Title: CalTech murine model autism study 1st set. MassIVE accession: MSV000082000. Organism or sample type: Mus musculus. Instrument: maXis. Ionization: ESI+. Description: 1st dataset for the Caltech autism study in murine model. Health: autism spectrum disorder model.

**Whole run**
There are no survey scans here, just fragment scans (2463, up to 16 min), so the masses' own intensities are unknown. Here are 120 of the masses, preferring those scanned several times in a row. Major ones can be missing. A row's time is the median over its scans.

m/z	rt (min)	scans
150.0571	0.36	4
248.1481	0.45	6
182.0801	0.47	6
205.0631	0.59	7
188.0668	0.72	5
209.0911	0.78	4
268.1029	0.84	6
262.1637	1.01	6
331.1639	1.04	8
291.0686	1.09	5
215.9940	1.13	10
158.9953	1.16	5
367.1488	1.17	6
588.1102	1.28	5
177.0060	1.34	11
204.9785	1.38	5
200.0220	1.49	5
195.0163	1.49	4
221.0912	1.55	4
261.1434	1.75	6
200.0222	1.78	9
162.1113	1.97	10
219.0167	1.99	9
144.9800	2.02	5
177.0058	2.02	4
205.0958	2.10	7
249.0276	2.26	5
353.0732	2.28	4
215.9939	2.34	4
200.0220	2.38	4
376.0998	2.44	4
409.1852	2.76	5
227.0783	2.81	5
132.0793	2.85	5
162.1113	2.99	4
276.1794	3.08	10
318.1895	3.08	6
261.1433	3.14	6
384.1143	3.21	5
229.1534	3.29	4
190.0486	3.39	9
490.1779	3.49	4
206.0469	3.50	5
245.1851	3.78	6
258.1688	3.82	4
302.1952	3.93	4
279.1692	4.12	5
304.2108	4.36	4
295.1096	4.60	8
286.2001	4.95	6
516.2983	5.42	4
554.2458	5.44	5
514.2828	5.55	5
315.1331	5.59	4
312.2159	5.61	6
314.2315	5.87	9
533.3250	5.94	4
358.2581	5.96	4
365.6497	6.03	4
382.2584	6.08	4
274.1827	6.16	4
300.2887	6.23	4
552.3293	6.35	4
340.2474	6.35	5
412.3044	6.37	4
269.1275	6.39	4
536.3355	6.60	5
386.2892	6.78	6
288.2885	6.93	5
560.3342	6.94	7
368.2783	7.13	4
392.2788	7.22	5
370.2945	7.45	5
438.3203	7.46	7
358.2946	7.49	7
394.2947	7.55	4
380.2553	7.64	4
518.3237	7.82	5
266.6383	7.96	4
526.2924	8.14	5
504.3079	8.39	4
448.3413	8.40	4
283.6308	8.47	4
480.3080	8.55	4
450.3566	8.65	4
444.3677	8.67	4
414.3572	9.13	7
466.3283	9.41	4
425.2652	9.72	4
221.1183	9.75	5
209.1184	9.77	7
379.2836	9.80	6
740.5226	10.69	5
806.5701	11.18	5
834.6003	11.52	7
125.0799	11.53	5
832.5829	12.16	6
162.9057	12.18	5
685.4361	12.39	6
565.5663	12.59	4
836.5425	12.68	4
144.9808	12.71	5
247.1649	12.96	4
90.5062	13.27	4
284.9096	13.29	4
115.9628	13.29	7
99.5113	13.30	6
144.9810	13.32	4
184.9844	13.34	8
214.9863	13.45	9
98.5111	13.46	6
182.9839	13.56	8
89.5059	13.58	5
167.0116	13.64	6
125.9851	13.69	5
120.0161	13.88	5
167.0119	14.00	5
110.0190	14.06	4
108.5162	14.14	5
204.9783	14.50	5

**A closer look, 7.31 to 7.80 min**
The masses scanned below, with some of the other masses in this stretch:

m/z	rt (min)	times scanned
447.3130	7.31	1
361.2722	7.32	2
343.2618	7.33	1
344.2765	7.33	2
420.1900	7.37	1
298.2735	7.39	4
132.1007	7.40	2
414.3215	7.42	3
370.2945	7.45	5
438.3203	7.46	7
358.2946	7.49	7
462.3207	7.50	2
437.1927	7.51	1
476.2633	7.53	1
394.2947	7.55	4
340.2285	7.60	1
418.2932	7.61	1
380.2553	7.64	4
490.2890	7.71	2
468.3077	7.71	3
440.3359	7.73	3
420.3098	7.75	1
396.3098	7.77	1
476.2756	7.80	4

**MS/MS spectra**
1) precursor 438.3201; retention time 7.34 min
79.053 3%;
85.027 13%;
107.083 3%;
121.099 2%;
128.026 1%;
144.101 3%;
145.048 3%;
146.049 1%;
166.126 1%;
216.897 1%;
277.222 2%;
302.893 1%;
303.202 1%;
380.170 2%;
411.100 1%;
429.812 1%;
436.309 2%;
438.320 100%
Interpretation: acylcarnitine; CAR 18:3;O; C25H43NO5; [M+H]+.
Fragment ions:
- 438.320 C25H44NO5+ (precursor)
- 145.048 C6H9O4+
- 144.101 C7H14NO2+
- 121.099 C9H13+
- 107.083 C8H11+
- 85.027 C4H5O2+
- 79.053 C6H7+

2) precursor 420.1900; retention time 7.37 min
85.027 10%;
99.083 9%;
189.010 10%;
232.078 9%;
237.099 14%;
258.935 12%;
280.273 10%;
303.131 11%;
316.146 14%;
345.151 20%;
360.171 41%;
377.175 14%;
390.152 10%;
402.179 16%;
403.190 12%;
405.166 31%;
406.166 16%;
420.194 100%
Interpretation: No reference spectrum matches. Formula: undetermined. Precursor loses H2O to 402.179, C2H4O2 to 360.171.

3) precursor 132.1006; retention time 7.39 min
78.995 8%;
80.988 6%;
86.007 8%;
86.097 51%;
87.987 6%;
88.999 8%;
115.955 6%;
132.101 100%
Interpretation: Ion C6H14NO2+, likely [M+H]+ of C6H13NO2; structure open. Likely class: Carboxylic acids and derivatives.
Fragment ions:
- 132.101 C6H14NO2+ (precursor)
- 86.097 C5H12N+ loss of CH2O2
Structure candidates for C6H13NO2 [M+H]+, most likely first:
- Leucine, CC(C)CC(N)C(=O)O, p=0.25
- Isoleucine, CCC(C)C(N)C(=O)O, p=0.06
- not listed, p=0.69

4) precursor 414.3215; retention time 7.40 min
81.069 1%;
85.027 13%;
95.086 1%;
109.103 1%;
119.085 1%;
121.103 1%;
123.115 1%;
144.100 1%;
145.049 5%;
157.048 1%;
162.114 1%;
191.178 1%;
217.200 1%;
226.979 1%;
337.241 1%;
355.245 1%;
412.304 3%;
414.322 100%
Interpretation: Level 3: CAR 16:1;O | C23H43NO5 | [M+H]+.
Fragment ions:
- 414.322 C23H44NO5+ (precursor)
- 355.245 C20H35O5+ loss of C3H9N
- 191.178 C14H23+
- 157.048 C7H9O4+
- 145.049 C6H9O4+
- 144.100 C7H14NO2+
- 123.115 C9H15+
- 119.085 C9H11+
- 95.086 C7H11+
- 85.027 C4H5O2+
- 81.069 C6H9+

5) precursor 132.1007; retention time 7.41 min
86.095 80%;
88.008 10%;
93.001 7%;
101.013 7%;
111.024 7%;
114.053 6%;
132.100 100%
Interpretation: Ion C6H14NO2+, likely [M+H]+ of C6H13NO2; structure open.
Fragment ions:
- 132.100 C6H14NO2+ (precursor)
- 86.095 C5H12N+ loss of CH2O2
Structure candidates for C6H13NO2 [M+H]+, most likely first:
- Isoleucine, CCC(C)C(N)C(=O)O, p=0.21
- Leucine, CC(C)CC(N)C(=O)O, p=0.05
- not listed, p=0.74

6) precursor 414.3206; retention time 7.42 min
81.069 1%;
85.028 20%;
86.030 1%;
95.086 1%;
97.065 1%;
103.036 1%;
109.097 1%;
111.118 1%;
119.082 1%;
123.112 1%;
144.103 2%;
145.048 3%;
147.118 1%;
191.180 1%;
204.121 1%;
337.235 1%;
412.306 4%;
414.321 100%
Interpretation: Ion formula C23H44NO5+; adduct and structure open.
Fragment ions:
- 414.321 C23H44NO5+ (precursor)
- 145.048 C6H9O4+
- 95.086 C7H11+
- 85.028 C4H5O2+
- 81.069 C6H9+

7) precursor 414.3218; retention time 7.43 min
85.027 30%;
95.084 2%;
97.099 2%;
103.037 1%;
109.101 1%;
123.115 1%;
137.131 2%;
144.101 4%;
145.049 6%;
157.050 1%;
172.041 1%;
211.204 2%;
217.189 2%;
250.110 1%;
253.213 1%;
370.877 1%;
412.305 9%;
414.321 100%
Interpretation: Level 3: CAR 16:1;O | C23H43NO5 | [M+H]+.
Fragment ions:
- 414.321 C23H44NO5+ (precursor)
- 211.204 C14H27O+
- 157.050 C7H9O4+
- 145.049 C6H9O4+
- 144.101 C7H14NO2+
- 137.131 C10H17+
- 123.115 C9H15+
- 109.101 C8H13+
- 97.099 C7H13+
- 95.084 C7H11+
- 85.027 C4H5O2+

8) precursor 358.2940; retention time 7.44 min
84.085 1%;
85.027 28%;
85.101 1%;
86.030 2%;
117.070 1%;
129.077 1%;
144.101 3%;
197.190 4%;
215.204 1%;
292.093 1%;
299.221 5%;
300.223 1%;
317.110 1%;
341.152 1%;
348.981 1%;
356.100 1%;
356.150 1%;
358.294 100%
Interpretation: CAR 13:0, C20H39NO4, [M+H]+; acylcarnitine by its class-specific fragments.
Fragment ions:
- 358.294 C20H40NO4+ (precursor)
- 299.221 C17H31O4+ loss of C3H9N
- 197.190 C13H25O+
- 144.101 C7H14NO2+
- 85.027 C4H5O2+

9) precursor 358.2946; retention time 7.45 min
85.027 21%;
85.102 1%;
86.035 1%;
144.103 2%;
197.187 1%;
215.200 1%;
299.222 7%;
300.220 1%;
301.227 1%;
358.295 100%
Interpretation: Ion formula C20H40NO4+; adduct and structure open. Likely class: Fatty Acyls.
Fragment ions:
- 358.295 C20H40NO4+ (precursor)
- 299.222 C17H31O4+ loss of C3H9N
- 215.200 C13H27O2+
- 197.187 C13H25O+
- 85.027 C4H5O2+

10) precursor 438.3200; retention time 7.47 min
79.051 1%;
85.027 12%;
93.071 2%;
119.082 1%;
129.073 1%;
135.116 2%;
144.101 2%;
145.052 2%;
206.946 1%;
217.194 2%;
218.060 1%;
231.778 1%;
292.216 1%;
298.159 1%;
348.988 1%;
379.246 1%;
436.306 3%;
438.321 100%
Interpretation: Lipid: CAR 18:3;O (C25H43NO5, [M+H]+). Only the carbons, unsaturation and extra oxygens of the chain are known.
Fragment ions:
- 438.321 C25H44NO5+ (precursor)
- 379.246 C22H35O5+ loss of C3H9N
- 217.194 C16H25+
- 144.101 C7H14NO2+
- 135.116 C10H15+
- 93.071 C7H9+
- 85.027 C4H5O2+

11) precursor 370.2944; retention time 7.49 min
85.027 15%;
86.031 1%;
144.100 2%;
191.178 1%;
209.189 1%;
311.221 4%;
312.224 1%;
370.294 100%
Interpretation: Lipid: CAR 14:1 (C21H39NO4, [M+H]+). Double-bond position and branching are not determined.
Fragment ions:
- 370.294 C21H40NO4+ (precursor)
- 311.221 C18H31O4+ loss of C3H9N
- 209.189 C14H25O+
- 191.178 C14H23+
- 144.100 C7H14NO2+
- 85.027 C4H5O2+

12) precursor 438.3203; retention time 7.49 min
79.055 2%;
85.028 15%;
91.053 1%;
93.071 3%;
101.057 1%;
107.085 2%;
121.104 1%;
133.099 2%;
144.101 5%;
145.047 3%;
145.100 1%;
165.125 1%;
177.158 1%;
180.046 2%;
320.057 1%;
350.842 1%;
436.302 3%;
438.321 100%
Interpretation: Level 3: CAR 18:3;O | C25H43NO5 | [M+H]+.
Fragment ions:
- 438.321 C25H44NO5+ (precursor)
- 165.125 C11H17O+
- 145.100 C11H13+
- 145.047 C6H9O4+
- 144.101 C7H14NO2+
- 133.099 C10H13+
- 107.085 C8H11+
- 91.053 C7H7+
- 85.028 C4H5O2+
- 79.055 C6H7+

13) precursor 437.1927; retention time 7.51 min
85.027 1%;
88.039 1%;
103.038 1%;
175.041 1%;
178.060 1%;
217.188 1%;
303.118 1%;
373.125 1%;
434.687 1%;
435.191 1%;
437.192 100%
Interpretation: Ion formula probably C24H30NaO6+. Another ion of the same compound would help confirm this.

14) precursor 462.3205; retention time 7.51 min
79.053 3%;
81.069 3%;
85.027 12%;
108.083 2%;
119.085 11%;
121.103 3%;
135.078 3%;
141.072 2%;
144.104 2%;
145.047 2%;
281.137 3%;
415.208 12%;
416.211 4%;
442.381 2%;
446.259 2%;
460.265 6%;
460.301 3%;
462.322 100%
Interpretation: Ion formula probably C27H44NO5+. This scan alone may not settle the call.

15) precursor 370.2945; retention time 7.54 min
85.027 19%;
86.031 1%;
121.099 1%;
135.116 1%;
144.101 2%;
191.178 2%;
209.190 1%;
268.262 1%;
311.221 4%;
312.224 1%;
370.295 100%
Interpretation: acylcarnitine; CAR 14:1; C21H39NO4; [M+H]+. Double-bond position and branching are not determined.
Fragment ions:
- 370.295 C21H40NO4+ (precursor)
- 311.221 C18H31O4+ loss of C3H9N
- 209.190 C14H25O+
- 191.178 C14H23+
- 144.101 C7H14NO2+
- 121.099 C9H13+
- 85.027 C4H5O2+

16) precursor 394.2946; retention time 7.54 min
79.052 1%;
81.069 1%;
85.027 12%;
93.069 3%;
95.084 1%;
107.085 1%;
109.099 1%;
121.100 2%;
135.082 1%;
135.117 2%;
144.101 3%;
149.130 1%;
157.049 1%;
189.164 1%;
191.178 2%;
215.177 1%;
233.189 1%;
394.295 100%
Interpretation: Ion formula C23H40NO4+; adduct and structure open.
Fragment ions:
- 394.295 C23H40NO4+ (precursor)
- 233.189 C16H25O+
- 215.177 C16H23+
- 191.178 C14H23+
- 157.049 C7H9O4+
- 144.101 C7H14NO2+
- 135.117 C10H15+
- 121.100 C9H13+
- 109.099 C8H13+
- 107.085 C8H11+
- 95.084 C7H11+
- 93.069 C7H9+
- 85.027 C4H5O2+
- 81.069 C6H9+
- 79.052 C6H7+

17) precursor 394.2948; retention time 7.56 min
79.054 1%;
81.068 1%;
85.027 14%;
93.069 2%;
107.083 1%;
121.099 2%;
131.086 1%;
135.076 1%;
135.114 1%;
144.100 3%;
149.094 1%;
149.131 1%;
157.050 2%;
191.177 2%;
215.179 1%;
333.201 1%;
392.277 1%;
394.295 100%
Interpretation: acylcarnitine; CAR 16:3; C23H39NO4; [M+H]+.
Fragment ions:
- 394.295 C23H40NO4+ (precursor)
- 215.179 C16H23+
- 191.177 C14H23+
- 157.050 C7H9O4+
- 149.131 C11H17+
- 149.094 C10H13O+
- 144.100 C7H14NO2+
- 131.086 C10H11+
- 121.099 C9H13+
- 107.083 C8H11+
- 93.069 C7H9+
- 85.027 C4H5O2+
- 81.068 C6H9+
- 79.054 C6H7+

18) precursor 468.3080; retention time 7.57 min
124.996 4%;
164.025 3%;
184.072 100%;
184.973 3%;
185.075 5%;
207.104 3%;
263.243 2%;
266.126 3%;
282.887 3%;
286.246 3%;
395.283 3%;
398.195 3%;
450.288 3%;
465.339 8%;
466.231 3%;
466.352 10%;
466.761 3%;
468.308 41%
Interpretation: Ion formula C22H47NO7P+; adduct and structure open.
Fragment ions:
- 468.308 C22H47NO7P+ (precursor)
- 184.072 C5H15NO4P+

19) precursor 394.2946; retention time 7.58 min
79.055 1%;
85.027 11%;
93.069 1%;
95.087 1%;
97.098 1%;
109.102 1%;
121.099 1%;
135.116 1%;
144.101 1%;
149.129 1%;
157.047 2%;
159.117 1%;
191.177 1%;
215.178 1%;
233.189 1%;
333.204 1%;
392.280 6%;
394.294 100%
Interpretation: Level 3: CAR 16:3 | C23H39NO4 | [M+H]+.
Fragment ions:
- 394.294 C23H40NO4+ (precursor)
- 233.189 C16H25O+
- 215.178 C16H23+
- 191.177 C14H23+
- 159.117 C12H15+
- 157.047 C7H9O4+
- 144.101 C7H14NO2+
- 135.116 C10H15+
- 121.099 C9H13+
- 93.069 C7H9+
- 85.027 C4H5O2+

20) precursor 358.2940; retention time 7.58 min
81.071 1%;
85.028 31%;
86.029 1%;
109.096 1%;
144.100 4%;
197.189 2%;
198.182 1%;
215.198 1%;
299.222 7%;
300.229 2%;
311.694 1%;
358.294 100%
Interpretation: acylcarnitine; CAR 13:0; C20H39NO4; [M+H]+.
Fragment ions:
- 358.294 C20H40NO4+ (precursor)
- 197.189 C13H25O+
- 144.100 C7H14NO2+
- 85.028 C4H5O2+

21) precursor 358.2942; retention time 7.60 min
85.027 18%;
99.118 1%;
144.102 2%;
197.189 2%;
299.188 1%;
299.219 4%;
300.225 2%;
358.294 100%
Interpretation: CAR 13:0, C20H39NO4, [M+H]+; acylcarnitine by its class-specific fragments.
Fragment ions:
- 358.294 C20H40NO4+ (precursor)
- 299.219 C17H31O4+ loss of C3H9N
- 197.189 C13H25O+
- 144.102 C7H14NO2+
- 85.027 C4H5O2+

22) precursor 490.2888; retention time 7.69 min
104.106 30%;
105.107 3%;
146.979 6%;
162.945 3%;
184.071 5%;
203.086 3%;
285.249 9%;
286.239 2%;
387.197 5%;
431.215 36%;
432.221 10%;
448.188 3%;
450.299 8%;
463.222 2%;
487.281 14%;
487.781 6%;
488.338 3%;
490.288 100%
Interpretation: Likely the lipid LPC 14:0 (C22H46NO7P, [M+Na]+).
Fragment ions:
- 490.288 C22H46NNaO7P+ (precursor)
- 431.215 C19H37NaO7P+ loss of C3H9N
- 104.106 C5H14NO+

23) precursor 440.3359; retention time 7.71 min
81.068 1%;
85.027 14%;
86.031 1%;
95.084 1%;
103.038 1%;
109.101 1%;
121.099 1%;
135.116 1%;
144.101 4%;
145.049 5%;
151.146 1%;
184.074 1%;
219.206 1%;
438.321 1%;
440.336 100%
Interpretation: CAR 18:2;O, C25H45NO5, [M+H]+; acylcarnitine by its class-specific fragments. The places of the oxygens and of any double bond are not determined.
Fragment ions:
- 440.336 C25H46NO5+ (precursor)
- 151.146 C11H19+
- 145.049 C6H9O4+
- 144.101 C7H14NO2+
- 135.116 C10H15+
- 121.099 C9H13+
- 109.101 C8H13+
- 103.038 C4H7O3+
- 95.084 C7H11+
- 85.027 C4H5O2+
- 81.068 C6H9+

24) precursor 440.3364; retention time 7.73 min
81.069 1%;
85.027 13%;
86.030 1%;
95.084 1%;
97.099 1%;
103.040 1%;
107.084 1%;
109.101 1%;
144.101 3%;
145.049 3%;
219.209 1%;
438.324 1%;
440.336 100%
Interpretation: Fragments are those of a acylcarnitine. Mass fits CAR 18:2;O, C25H45NO5, as [M+H]+.
Fragment ions:
- 440.336 C25H46NO5+ (precursor)
- 219.209 C16H27+
- 145.049 C6H9O4+
- 144.101 C7H14NO2+
- 109.101 C8H13+
- 107.084 C8H11+
- 97.099 C7H13+
- 95.084 C7H11+
- 85.027 C4H5O2+
- 81.069 C6H9+

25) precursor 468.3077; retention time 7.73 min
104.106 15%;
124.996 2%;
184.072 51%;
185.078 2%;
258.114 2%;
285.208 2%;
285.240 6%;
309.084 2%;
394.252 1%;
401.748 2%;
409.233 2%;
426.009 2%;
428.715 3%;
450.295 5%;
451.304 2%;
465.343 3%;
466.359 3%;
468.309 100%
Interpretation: Appears at about the same time as scan 22, and the two masses fit one molecule, C22H46NO7P, as [M+Na]+ there and [M+H]+ here. Level 3: C22H46NO7P | [M+H]+ | LPC 14:0 or isomer.
Fragment ions:
- 468.309 C22H47NO7P+ (precursor)
- 450.295 C22H45NO6P+ loss of H2O
- 285.240 C17H33O3+
- 184.072 C5H15NO4P+
- 104.106 C5H14NO+

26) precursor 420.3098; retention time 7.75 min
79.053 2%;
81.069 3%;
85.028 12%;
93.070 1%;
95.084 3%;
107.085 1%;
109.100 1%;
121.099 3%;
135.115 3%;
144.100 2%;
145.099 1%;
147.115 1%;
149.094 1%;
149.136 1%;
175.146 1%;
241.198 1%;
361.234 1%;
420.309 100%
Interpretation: CAR 18:4, C25H41NO4, [M+H]+; acylcarnitine by its class-specific fragments.
Fragment ions:
- 420.309 C25H42NO4+ (precursor)
- 361.234 C22H33O4+ loss of C3H9N
- 175.146 C13H19+
- 149.094 C10H13O+
- 147.115 C11H15+
- 145.099 C11H13+
- 144.100 C7H14NO2+
- 135.115 C10H15+
- 121.099 C9H13+
- 109.100 C8H13+
- 107.085 C8H11+
- 95.084 C7H11+
- 93.070 C7H9+
- 85.028 C4H5O2+
- 81.069 C6H9+
- 79.053 C6H7+

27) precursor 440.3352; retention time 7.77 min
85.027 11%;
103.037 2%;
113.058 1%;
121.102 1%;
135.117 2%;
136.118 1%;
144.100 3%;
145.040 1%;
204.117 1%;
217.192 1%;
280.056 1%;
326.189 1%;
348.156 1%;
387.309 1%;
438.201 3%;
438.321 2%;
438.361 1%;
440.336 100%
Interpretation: [M+H]+ of CAR 18:2;O, C25H45NO5 (rule-based lipid annotation).
Fragment ions:
- 440.336 C25H46NO5+ (precursor)
- 387.309 C22H43O5+ loss of C3H3N
- 217.192 C16H25+
- 144.100 C7H14NO2+
- 135.117 C10H15+
- 113.058 C6H9O2+
- 103.037 C4H7O3+
- 85.027 C4H5O2+

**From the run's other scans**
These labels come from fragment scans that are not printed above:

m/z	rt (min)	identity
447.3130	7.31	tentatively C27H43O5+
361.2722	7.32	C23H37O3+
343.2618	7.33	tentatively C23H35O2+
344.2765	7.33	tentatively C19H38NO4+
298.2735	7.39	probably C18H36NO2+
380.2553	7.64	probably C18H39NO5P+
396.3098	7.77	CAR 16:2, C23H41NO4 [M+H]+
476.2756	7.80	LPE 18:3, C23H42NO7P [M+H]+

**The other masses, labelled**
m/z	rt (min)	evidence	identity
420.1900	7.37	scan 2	unlabelled
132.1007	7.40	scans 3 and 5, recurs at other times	probably C6H13NO2 [M+H]+ (perhaps background, or a peak's tail)
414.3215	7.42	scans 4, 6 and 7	CAR 16:1;O, C23H43NO5 [M+H]+
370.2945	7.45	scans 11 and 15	CAR 14:1, C21H39NO4 [M+H]+
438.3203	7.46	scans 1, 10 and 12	CAR 18:3;O, C25H43NO5 [M+H]+
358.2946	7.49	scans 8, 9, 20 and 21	CAR 13:0, C20H39NO4 [M+H]+
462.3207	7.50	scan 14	tentatively C27H44NO5+
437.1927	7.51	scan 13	tentatively C24H30NaO6+
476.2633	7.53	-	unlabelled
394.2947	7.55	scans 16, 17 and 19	CAR 16:3, C23H39NO4 [M+H]+
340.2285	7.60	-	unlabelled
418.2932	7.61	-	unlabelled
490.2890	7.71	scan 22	likely LPC 14:0, C22H46NO7P [M+Na]+
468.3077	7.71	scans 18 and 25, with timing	probably [M+H]+ of the molecule that gives 490.2890 (likely LPC 14:0)
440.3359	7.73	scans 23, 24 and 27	CAR 18:2;O, C25H45NO5 [M+H]+
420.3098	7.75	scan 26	CAR 18:4, C25H41NO4 [M+H]+

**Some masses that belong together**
- At 7.71 min, 2 masses probably come from one molecule, likely LPC 14:0 (C22H46NO7P): 490.2890 [M+Na]+ and 468.3077 [M+H]+.